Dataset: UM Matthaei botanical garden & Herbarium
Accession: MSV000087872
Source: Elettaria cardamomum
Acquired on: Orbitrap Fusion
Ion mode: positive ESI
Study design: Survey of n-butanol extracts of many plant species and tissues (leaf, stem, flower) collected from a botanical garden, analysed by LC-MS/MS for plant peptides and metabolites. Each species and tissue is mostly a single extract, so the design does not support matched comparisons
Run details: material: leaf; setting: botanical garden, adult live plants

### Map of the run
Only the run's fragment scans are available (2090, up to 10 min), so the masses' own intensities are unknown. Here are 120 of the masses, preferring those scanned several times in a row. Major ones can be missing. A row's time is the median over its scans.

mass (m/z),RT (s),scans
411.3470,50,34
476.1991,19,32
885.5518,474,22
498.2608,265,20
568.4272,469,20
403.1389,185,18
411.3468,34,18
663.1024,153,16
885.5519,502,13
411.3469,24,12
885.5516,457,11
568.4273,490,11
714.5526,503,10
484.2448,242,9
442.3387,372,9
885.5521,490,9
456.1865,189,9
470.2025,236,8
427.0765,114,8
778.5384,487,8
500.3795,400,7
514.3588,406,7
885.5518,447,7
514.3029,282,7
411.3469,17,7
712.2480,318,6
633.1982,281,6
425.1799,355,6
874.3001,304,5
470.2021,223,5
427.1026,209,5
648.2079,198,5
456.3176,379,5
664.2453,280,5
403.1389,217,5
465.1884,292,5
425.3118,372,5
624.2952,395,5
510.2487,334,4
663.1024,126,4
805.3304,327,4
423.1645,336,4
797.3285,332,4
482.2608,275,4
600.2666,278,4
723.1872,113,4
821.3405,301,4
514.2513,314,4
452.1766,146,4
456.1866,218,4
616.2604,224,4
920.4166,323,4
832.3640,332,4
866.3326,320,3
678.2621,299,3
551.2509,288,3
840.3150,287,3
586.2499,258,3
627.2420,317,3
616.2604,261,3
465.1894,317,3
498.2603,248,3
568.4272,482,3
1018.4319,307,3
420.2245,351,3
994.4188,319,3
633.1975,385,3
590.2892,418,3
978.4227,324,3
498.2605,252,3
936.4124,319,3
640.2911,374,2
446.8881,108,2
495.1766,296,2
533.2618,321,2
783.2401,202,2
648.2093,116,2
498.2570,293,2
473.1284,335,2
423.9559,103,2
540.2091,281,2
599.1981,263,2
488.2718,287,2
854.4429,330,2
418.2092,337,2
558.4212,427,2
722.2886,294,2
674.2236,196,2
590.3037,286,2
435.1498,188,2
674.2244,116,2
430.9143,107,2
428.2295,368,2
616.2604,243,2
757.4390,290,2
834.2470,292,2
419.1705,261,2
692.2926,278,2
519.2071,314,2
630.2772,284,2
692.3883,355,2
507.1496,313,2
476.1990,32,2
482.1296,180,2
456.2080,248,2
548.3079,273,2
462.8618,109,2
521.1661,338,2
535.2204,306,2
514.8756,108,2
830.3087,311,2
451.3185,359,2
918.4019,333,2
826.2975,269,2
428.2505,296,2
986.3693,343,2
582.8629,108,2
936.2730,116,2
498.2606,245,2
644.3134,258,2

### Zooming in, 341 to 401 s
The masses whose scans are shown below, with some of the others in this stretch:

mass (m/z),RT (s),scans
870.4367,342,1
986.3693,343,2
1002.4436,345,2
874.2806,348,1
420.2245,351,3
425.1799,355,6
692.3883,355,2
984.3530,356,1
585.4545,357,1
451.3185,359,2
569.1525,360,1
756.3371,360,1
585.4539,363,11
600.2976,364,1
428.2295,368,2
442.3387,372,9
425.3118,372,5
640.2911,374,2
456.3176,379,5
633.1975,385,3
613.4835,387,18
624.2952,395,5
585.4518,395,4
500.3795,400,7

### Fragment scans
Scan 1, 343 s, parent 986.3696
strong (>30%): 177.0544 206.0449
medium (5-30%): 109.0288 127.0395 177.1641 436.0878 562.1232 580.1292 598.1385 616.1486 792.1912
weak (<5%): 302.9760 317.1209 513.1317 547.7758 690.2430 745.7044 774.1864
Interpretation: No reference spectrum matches. No confident formula. By mass alone: 127.0395 C6H7O3+, 109.0288 C6H5O2+.

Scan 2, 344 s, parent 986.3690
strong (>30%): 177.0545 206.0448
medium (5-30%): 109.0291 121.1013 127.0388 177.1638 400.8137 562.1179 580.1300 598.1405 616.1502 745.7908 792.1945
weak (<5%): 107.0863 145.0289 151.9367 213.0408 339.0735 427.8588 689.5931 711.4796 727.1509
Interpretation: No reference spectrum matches. No confident formula. By mass alone: 121.1013 C9H13+, 109.0291 C6H5O2+.

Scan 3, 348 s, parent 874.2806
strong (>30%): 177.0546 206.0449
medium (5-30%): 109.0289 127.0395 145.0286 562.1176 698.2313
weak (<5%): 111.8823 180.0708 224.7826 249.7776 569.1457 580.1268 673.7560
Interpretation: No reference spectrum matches. No confident formula. By mass alone: 127.0395 C6H7O3+, 109.0289 C6H5O2+.

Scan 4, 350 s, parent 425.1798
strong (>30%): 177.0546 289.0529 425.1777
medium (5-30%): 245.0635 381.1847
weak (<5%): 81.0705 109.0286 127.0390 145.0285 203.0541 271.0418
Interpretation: C19H30NaO9+; most likely C19H30O9 as [M+Na]+. No structure assigned. This ion alone may not settle the call.
Peaks:
145.0285 = C9H5O2+
177.0546 = C10H9O3+
245.0635 = C8H14NaO7+
289.0529 = C9H14NaO9+
425.1777 = C19H30NaO9+ (precursor)

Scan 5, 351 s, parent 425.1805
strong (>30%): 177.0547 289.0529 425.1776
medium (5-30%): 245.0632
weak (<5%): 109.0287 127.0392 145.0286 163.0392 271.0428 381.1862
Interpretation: C19H30NaO9+; most likely C19H30O9 as [M+Na]+. No structure assigned. This ion alone may not settle the call.
Peaks:
127.0392 = C6H7O3+
177.0547 = C10H9O3+
245.0632 = C8H14NaO7+
289.0529 = C9H14NaO9+
425.1776 = C19H30NaO9+ (precursor)

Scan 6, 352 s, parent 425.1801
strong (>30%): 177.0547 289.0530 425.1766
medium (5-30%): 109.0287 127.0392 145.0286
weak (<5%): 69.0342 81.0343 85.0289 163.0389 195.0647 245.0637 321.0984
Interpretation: C19H30NaO9+; most likely C19H30O9 as [M+Na]+. No structure assigned. This ion alone may not settle the call.
Peaks:
109.0287 = C6H5O2+
127.0392 = C6H7O3+
145.0286 = C9H5O2+
177.0547 = C10H9O3+
245.0637 = C8H14NaO7+
289.0530 = C9H14NaO9+
425.1766 = C19H30NaO9+ (precursor)

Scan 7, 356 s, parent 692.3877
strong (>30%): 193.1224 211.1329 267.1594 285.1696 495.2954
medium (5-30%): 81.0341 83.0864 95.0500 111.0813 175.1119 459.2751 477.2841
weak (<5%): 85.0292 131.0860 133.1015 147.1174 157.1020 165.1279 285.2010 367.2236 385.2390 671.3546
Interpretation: Probably MGDG 24:4;O4, C33H54O14, as [M+NH4]+.
Peaks:
81.0341 = C5H5O+
83.0864 = C6H11+
95.0500 = C6H7O+
111.0813 = C7H11O+
133.1015 = C10H13+
147.1174 = C11H15+
157.1020 = C12H13+
175.1119 = C12H15O+
193.1224 = C12H17O2+
211.1329 = C12H19O3+
267.1594 = C15H23O4+
285.1696 = C15H25O5+
495.2954 = C27H43O8+

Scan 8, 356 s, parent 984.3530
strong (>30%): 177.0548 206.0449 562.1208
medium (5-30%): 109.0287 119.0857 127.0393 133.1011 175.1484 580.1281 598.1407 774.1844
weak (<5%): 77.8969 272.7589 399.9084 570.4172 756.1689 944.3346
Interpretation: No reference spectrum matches. No confident formula. By mass alone: 133.1011 C10H13+, 127.0393 C6H7O3+, 119.0857 C9H11+, 109.0287 C6H5O2+.

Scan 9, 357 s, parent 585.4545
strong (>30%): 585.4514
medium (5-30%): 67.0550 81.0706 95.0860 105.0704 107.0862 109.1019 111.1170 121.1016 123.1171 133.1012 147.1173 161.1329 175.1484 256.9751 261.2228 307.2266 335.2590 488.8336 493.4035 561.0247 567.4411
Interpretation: Tentative composition C37H61O5+.
Peaks:
67.0550 = C5H7+
81.0706 = C6H9+
95.0860 = C7H11+
105.0704 = C8H9+
107.0862 = C8H11+
109.1019 = C8H13+
111.1170 = C8H15+
121.1016 = C9H13+
123.1171 = C9H15+
133.1012 = C10H13+
147.1173 = C11H15+
161.1329 = C12H17+
175.1484 = C13H19+
261.2228 = C18H29O+
307.2266 = C19H31O3+
335.2590 = C21H35O3+
493.4035 = C34H53O2+ (loss of C3H8O3)
567.4411 = C37H59O4+ (loss of H2O)
585.4514 = C37H61O5+ (precursor)

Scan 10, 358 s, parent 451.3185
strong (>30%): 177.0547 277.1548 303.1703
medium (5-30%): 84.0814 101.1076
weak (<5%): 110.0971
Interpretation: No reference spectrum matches. No confident formula. By mass alone: 101.1076 C5H13N2+, 84.0814 C5H10N+.

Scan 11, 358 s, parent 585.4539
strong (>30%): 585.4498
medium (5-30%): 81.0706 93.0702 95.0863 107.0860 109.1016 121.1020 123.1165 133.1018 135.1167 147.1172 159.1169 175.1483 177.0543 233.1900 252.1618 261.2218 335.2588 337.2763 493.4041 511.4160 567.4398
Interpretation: Tentative composition C37H61O5+.
Peaks:
81.0706 = C6H9+
93.0702 = C7H9+
95.0863 = C7H11+
107.0860 = C8H11+
109.1016 = C8H13+
121.1020 = C9H13+
123.1165 = C9H15+
133.1018 = C10H13+
135.1167 = C10H15+
147.1172 = C11H15+
159.1169 = C12H15+
175.1483 = C13H19+
177.0543 = C10H9O3+
233.1900 = C16H25O+
261.2218 = C18H29O+
335.2588 = C21H35O3+
493.4041 = C34H53O2+ (loss of C3H8O3)
511.4160 = C34H55O3+ (loss of C3H6O2)
567.4398 = C37H59O4+ (loss of H2O)
585.4498 = C37H61O5+ (precursor)

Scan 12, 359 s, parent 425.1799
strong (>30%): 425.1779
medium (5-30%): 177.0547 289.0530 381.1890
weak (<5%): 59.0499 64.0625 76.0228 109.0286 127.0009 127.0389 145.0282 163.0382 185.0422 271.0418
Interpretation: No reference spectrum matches. No confident formula. Precursor loses CO2 to 381.1890. By mass alone: 109.0286 C6H5O2+, 59.0499 C3H7O+.

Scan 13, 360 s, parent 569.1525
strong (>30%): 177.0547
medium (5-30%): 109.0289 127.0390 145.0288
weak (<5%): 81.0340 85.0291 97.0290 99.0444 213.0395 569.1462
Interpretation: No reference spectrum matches. No confident formula. By mass alone: 127.0390 C6H7O3+, 109.0289 C6H5O2+.

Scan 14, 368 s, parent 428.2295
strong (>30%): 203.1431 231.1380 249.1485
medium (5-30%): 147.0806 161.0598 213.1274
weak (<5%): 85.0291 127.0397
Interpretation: C21H34NO8+; most likely C21H30O8 as [M+NH4]+. No structure assigned.
Peaks:
147.0806 = C10H11O+
161.0598 = C10H9O2+
203.1431 = C14H19O+
213.1274 = C15H17O+
231.1380 = C15H19O2+
249.1485 = C15H21O3+

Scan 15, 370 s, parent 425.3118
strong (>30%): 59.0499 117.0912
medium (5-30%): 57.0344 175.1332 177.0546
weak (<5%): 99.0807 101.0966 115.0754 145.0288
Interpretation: Level 2: PPG (7) | C21H44O8 | [M+H]+ | CC(O)COC(C)COC(C)COC(C)COC(C)COC(C)COC(C)CO. Class: Organic oxygen compounds > Organooxygen compounds.
Peaks:
57.0344 = C3H5O+
59.0499 = C3H7O+
99.0807 = C6H11O+
115.0754 = C6H11O2+
117.0912 = C6H13O2+
175.1332 = C9H19O3+

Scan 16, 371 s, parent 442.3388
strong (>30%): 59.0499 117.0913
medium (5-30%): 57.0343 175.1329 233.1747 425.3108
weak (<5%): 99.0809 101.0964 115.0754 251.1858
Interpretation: Comes out with scan 15, and together they fit one molecule, C21H44O8, as [M+H]+ there and [M+NH4]+ here. [M+NH4]+ of C21H44O8, probably PPG (7), CC(O)COC(C)COC(C)COC(C)COC(C)COC(C)COC(C)CO. Likely class: Organooxygen compounds.
Peaks:
57.0343 = C3H5O+
59.0499 = C3H7O+
115.0754 = C6H11O2+
117.0913 = C6H13O2+
175.1329 = C9H19O3+
233.1747 = C12H25O4+
425.3108 = C21H45O8+ (loss of NH3)
Candidates for C21H44O8 [M+NH4]+, with the chance of each:
PPG (7), CC(O)COC(C)COC(C)COC(C)COC(C)COC(C)COC(C)CO: 0.86
CC(O)COCC(C)OCC(C)OCC(C)OCC(C)OCC(C)OCC(C)O: 0.03
not listed: 0.11

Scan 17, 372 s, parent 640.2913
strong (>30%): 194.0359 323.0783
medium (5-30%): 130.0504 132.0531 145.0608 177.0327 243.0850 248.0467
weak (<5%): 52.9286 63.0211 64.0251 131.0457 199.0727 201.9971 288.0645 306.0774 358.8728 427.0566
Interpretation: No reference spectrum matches. No confident formula. By mass alone: 145.0608 C5H9N2O3+, 130.0504 C5H8NO3+.

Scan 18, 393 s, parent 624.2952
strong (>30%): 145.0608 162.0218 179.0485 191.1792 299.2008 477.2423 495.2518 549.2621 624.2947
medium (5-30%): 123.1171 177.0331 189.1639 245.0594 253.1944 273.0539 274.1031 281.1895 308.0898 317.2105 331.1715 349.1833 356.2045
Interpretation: C30H46N3O9S+; most likely C30H45N3O9S as [M+H]+. No structure assigned. Likely class: Carboxylic acids and derivatives.
Peaks:
123.1171 = C9H15+
145.0608 = C5H9N2O3+
162.0218 = C5H8NO3S+
189.1639 = C14H21+
191.1792 = C14H23+
253.1944 = C19H25+
274.1031 = C10H16N3O6+
299.2008 = C20H27O2+
317.2105 = C20H29O3+
349.1833 = C20H29O3S+
477.2423 = C25H37N2O5S+
495.2518 = C25H39N2O6S+
549.2621 = C28H41N2O7S+ (loss of C2H5NO2)
624.2947 = C30H46N3O9S+ (precursor)

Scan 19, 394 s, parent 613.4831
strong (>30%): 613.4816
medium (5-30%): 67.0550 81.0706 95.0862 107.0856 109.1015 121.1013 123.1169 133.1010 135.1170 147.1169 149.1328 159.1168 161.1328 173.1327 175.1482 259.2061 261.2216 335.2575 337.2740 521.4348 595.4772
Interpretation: Composition C39H65O5+; not identified further. Likely class: Glycerolipids.
Peaks:
67.0550 = C5H7+
81.0706 = C6H9+
95.0862 = C7H11+
107.0856 = C8H11+
109.1015 = C8H13+
121.1013 = C9H13+
123.1169 = C9H15+
133.1010 = C10H13+
135.1170 = C10H15+
147.1169 = C11H15+
149.1328 = C11H17+
159.1168 = C12H15+
161.1328 = C12H17+
173.1327 = C13H17+
175.1482 = C13H19+
259.2061 = C18H27O+
261.2216 = C18H29O+
335.2575 = C21H35O3+
337.2740 = C21H37O3+
521.4348 = C36H57O2+ (loss of C3H8O3)
613.4816 = C39H65O5+ (precursor)

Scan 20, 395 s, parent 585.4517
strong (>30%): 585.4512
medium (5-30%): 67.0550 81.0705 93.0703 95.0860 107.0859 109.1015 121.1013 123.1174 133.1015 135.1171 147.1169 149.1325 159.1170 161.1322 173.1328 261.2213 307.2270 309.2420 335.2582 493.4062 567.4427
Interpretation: Composition C37H61O5+; not identified further.
Peaks:
67.0550 = C5H7+
81.0705 = C6H9+
93.0703 = C7H9+
95.0860 = C7H11+
107.0859 = C8H11+
109.1015 = C8H13+
121.1013 = C9H13+
123.1174 = C9H15+
133.1015 = C10H13+
135.1171 = C10H15+
147.1169 = C11H15+
149.1325 = C11H17+
159.1170 = C12H15+
161.1322 = C12H17+
173.1328 = C13H17+
261.2213 = C18H29O+
307.2270 = C19H31O3+
309.2420 = C19H33O3+
335.2582 = C21H35O3+
493.4062 = C34H53O2+ (loss of C3H8O3)
567.4427 = C37H59O4+ (loss of H2O)
585.4512 = C37H61O5+ (precursor)

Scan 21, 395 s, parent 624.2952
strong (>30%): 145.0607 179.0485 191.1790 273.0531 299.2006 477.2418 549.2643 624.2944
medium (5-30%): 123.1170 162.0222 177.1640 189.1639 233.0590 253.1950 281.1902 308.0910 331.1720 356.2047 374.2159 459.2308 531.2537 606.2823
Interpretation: C30H46N3O9S+; most likely C30H45N3O9S as [M+H]+. No structure assigned. Likely class: Carboxylic acids and derivatives.
Peaks:
123.1170 = C9H15+
145.0607 = C5H9N2O3+
162.0222 = C5H8NO3S+
177.1640 = C13H21+
189.1639 = C14H21+
191.1790 = C14H23+
253.1950 = C19H25+
273.0531 = C10H13N2O5S+
299.2006 = C20H27O2+
459.2308 = C25H35N2O4S+
477.2418 = C25H37N2O5S+
531.2537 = C28H39N2O6S+ (loss of C2H7NO3)
549.2643 = C28H41N2O7S+ (loss of C2H5NO2)
606.2823 = C30H44N3O8S+ (loss of H2O)
624.2944 = C30H46N3O9S+ (precursor)

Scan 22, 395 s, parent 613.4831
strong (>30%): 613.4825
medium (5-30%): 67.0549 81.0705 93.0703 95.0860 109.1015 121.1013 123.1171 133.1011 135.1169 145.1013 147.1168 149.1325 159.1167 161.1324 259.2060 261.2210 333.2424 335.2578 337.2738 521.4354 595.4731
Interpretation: Composition C39H65O5+; not identified further. Likely class: Glycerolipids.
Peaks:
67.0549 = C5H7+
81.0705 = C6H9+
93.0703 = C7H9+
95.0860 = C7H11+
109.1015 = C8H13+
121.1013 = C9H13+
123.1171 = C9H15+
133.1011 = C10H13+
135.1169 = C10H15+
145.1013 = C11H13+
147.1168 = C11H15+
149.1325 = C11H17+
159.1167 = C12H15+
161.1324 = C12H17+
259.2060 = C18H27O+
261.2210 = C18H29O+
333.2424 = C21H33O3+
335.2578 = C21H35O3+
337.2738 = C21H37O3+
521.4354 = C36H57O2+ (loss of C3H8O3)
595.4731 = C39H63O4+ (loss of H2O)
613.4825 = C39H65O5+ (precursor)

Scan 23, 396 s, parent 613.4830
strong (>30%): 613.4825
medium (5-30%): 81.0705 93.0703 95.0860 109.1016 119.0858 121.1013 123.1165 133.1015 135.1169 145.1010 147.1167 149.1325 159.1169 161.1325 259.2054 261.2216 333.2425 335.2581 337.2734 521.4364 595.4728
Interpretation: Composition C39H65O5+; not identified further. Likely class: Glycerolipids.
Peaks:
81.0705 = C6H9+
93.0703 = C7H9+
95.0860 = C7H11+
109.1016 = C8H13+
119.0858 = C9H11+
121.1013 = C9H13+
123.1165 = C9H15+
133.1015 = C10H13+
135.1169 = C10H15+
145.1010 = C11H13+
147.1167 = C11H15+
149.1325 = C11H17+
159.1169 = C12H15+
161.1325 = C12H17+
259.2054 = C18H27O+
261.2216 = C18H29O+
333.2425 = C21H33O3+
335.2581 = C21H35O3+
337.2734 = C21H37O3+
521.4364 = C36H57O2+ (loss of C3H8O3)
595.4728 = C39H63O4+ (loss of H2O)
613.4825 = C39H65O5+ (precursor)

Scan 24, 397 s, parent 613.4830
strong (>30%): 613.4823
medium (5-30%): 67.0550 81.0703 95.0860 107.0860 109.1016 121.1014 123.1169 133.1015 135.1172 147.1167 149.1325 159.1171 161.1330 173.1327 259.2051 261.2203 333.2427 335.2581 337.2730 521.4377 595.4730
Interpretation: Composition C39H65O5+; not identified further.
Peaks:
67.0550 = C5H7+
81.0703 = C6H9+
95.0860 = C7H11+
107.0860 = C8H11+
109.1016 = C8H13+
121.1014 = C9H13+
123.1169 = C9H15+
133.1015 = C10H13+
135.1172 = C10H15+
147.1167 = C11H15+
149.1325 = C11H17+
159.1171 = C12H15+
161.1330 = C12H17+
173.1327 = C13H17+
259.2051 = C18H27O+
261.2203 = C18H29O+
333.2427 = C21H33O3+
335.2581 = C21H35O3+
337.2730 = C21H37O3+
521.4377 = C36H57O2+ (loss of C3H8O3)
595.4730 = C39H63O4+ (loss of H2O)
613.4823 = C39H65O5+ (precursor)

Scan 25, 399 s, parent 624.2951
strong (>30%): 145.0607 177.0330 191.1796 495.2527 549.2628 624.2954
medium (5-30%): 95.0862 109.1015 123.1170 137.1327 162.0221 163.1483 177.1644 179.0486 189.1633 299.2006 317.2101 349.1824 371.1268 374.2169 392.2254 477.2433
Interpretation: C30H46N3O9S+; most likely C30H45N3O9S as [M+H]+. No structure assigned. Likely class: Carboxylic acids and derivatives.
Peaks:
95.0862 = C7H11+
109.1015 = C8H13+
123.1170 = C9H15+
137.1327 = C10H17+
145.0607 = C5H9N2O3+
162.0221 = C5H8NO3S+
163.1483 = C12H19+
177.1644 = C13H21+
189.1633 = C14H21+
191.1796 = C14H23+
299.2006 = C20H27O2+
349.1824 = C20H29O3S+
371.1268 = C16H23N2O6S+
392.2254 = C22H34NO3S+
477.2433 = C25H37N2O5S+
495.2527 = C25H39N2O6S+
549.2628 = C28H41N2O7S+ (loss of C2H5NO2)
624.2954 = C30H46N3O9S+ (precursor)

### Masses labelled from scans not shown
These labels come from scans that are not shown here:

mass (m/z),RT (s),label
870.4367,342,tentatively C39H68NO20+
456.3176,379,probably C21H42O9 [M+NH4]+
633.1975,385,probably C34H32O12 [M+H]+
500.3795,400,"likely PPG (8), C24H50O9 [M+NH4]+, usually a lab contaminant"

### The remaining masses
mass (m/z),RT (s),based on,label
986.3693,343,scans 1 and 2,unlabelled
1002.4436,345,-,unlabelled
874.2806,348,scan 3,unlabelled
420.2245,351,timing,probably [M+NH4]+ of the molecule that gives 425.1799 (C19H30O9)
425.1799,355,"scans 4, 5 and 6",probably C19H30O9 [M+Na]+
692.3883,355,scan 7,"likely MGDG 24:4;O4, C33H54O14 [M+NH4]+"
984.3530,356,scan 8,unlabelled
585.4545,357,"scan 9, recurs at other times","tentatively C37H61O5+ (perhaps background, or a peak's tail)"
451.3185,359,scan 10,unlabelled
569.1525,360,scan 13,unlabelled
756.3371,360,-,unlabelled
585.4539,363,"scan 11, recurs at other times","tentatively C37H61O5+ (perhaps background, or a peak's tail)"
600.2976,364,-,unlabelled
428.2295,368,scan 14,probably C21H30O8 [M+NH4]+
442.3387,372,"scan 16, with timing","probably [M+NH4]+ of the molecule that gives 425.3118 (putatively PPG (7)), usually a lab contaminant"
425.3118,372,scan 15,"putatively PPG (7), C21H44O8 [M+H]+, usually a lab contaminant"
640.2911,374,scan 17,unlabelled
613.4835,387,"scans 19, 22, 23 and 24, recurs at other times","C39H65O5+ (perhaps background, or a peak's tail)"
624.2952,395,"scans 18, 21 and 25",probably C30H45N3O9S [M+H]+
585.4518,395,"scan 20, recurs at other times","C37H61O5+ (perhaps background, or a peak's tail)"

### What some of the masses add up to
- At 355 s, 2 masses probably come from one molecule, C19H30O9: 425.1799 [M+Na]+ and 420.2245 [M+NH4]+.
- At 372 s, 2 masses probably come from one molecule, putatively PPG (7) (C21H44O8), usually a lab contaminant: 425.3118 [M+H]+ and 442.3387 [M+NH4]+.